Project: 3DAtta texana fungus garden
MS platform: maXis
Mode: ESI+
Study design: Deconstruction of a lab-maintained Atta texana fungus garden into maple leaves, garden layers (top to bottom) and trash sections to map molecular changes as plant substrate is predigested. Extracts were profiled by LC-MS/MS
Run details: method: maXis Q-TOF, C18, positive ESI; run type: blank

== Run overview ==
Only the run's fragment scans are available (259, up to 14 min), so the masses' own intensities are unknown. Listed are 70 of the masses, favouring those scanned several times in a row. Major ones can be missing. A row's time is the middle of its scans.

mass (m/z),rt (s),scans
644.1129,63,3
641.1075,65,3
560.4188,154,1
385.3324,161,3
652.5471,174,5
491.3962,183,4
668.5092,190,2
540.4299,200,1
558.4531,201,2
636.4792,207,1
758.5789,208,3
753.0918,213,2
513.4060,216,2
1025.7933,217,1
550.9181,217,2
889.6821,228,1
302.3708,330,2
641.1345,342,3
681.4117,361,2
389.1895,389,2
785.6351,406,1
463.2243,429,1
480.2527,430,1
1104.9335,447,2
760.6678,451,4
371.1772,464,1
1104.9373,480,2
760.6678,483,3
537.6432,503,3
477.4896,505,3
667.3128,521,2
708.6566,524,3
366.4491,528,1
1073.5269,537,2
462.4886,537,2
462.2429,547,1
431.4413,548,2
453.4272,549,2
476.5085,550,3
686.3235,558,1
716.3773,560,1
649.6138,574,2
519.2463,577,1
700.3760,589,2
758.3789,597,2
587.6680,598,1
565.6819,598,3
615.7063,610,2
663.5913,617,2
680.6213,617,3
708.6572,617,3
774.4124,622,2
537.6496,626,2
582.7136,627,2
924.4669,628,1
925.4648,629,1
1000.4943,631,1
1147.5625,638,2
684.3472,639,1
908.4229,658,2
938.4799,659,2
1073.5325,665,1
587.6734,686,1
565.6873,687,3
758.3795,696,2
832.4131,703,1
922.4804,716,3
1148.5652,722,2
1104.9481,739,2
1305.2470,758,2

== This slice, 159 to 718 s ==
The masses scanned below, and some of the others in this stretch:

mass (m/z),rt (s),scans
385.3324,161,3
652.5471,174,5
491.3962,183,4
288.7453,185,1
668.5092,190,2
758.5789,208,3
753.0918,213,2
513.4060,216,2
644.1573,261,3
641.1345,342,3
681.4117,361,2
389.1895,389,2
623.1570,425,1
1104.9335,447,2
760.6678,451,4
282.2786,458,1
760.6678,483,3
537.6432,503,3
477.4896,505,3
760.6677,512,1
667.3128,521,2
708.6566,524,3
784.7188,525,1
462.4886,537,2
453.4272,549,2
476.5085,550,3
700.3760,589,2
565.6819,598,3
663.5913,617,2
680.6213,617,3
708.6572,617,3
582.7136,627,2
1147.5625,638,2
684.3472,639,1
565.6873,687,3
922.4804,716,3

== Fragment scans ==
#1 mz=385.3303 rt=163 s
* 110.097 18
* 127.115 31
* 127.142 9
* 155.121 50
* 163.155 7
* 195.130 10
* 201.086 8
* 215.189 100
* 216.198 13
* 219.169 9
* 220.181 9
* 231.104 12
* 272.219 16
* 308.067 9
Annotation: Low-mass fragments fit 163.155 C6H19N4O+, 110.097 C7H12N+.

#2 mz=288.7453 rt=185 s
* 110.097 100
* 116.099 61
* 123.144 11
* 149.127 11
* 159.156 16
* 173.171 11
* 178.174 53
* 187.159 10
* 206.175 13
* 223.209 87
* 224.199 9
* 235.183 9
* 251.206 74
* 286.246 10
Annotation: Unknown.

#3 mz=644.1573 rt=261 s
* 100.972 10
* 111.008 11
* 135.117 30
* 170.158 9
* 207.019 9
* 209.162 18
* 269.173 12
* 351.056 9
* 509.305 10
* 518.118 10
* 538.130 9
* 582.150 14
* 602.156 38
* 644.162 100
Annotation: Low-mass fragments fit 135.117 C10H15+, 111.008 C5H3O3+.

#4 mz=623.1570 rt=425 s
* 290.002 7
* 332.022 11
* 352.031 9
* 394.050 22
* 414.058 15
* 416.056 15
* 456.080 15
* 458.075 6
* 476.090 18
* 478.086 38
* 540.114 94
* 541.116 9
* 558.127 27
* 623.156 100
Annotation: Unknown.

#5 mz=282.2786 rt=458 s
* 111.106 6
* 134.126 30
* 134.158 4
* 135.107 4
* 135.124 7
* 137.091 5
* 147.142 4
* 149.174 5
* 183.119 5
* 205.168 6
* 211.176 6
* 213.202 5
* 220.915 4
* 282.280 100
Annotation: Tentative composition C18H36NO+.

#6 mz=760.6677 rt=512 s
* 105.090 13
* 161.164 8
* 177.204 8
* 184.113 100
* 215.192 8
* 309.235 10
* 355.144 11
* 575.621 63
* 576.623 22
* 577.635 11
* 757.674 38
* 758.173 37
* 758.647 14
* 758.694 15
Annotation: Low-mass fragments fit 161.164 C8H21N2O+, 105.090 C5H13O2+.

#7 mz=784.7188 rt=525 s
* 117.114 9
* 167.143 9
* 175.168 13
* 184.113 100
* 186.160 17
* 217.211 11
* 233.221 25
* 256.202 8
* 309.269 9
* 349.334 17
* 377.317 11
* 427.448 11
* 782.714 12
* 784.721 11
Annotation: Low-mass fragments fit 167.143 C11H19O+, 117.114 C4H13N4+.

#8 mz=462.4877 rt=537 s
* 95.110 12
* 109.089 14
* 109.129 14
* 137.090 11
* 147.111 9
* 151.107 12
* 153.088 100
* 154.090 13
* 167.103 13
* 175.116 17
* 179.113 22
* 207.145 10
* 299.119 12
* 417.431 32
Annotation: Losses from the precursor: C2H7N to 417.431. Low-mass fragments fit 151.107 C5H15N2O3+.

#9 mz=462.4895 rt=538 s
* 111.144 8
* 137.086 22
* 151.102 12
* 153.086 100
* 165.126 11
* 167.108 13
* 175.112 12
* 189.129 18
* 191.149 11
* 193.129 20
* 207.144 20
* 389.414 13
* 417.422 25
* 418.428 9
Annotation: Unknown.

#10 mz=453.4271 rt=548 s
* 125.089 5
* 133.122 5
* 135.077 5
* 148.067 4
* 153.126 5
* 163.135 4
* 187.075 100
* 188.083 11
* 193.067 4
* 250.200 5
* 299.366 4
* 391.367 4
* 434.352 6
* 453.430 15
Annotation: Candidate ion formulas, none certain: C29H57O3+ 0.22.

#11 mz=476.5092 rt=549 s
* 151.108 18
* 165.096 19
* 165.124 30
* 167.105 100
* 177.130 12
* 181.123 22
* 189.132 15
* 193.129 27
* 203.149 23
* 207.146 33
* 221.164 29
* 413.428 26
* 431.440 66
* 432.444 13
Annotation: Not annotated.

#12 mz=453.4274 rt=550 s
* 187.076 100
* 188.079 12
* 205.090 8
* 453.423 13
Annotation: Candidate ion formulas, none certain: C29H57O3+ 0.09.

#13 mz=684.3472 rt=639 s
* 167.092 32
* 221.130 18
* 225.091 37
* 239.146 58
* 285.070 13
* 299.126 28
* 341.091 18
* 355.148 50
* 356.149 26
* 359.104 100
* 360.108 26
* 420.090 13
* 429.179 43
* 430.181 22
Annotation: Best formula C38H43F2N7O3 as [M+H]+; not identified further.
Annotated peaks: 167.092 C7H11N4O+; 221.130 C9H18FN2O3+; 239.146 C11H21F2O3+; 341.091 C21H13N2O3+; 356.149 C21H18N5O+; 420.090 C21H12F2N5O3+

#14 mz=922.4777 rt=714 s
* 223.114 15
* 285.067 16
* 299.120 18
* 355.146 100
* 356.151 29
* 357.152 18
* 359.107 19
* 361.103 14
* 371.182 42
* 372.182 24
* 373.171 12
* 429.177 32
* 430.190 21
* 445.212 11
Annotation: Tentative composition C47H72NO17+.
Annotated peaks: 355.146 C28H19+; 359.107 C26H15O2+; 372.182 C21H26NO5+; 373.171 C14H29O11+; 430.190 C16H32NO12+; 445.212 C24H31NO7+•

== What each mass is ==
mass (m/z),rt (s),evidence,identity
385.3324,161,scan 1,unknown
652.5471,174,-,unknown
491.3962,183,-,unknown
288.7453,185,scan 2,unknown
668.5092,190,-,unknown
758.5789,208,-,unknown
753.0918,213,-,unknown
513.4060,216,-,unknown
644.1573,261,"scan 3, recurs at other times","unknown (perhaps background, or a peak's tail)"
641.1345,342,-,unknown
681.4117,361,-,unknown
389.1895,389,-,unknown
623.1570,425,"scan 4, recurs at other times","unknown (perhaps background, or a peak's tail)"
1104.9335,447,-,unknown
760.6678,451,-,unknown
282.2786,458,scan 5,tentatively C18H36NO+
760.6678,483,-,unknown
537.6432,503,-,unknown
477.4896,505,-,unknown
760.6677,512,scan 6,unknown
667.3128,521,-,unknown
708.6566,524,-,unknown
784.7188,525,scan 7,unknown
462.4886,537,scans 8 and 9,unknown
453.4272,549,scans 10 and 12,unknown
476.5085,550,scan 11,unknown
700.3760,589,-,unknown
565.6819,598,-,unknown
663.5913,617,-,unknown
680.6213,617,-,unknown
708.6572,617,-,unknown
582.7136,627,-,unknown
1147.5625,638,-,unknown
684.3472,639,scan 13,probably C38H43F2N7O3 [M+H]+
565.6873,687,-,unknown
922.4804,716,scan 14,tentatively C47H72NO17+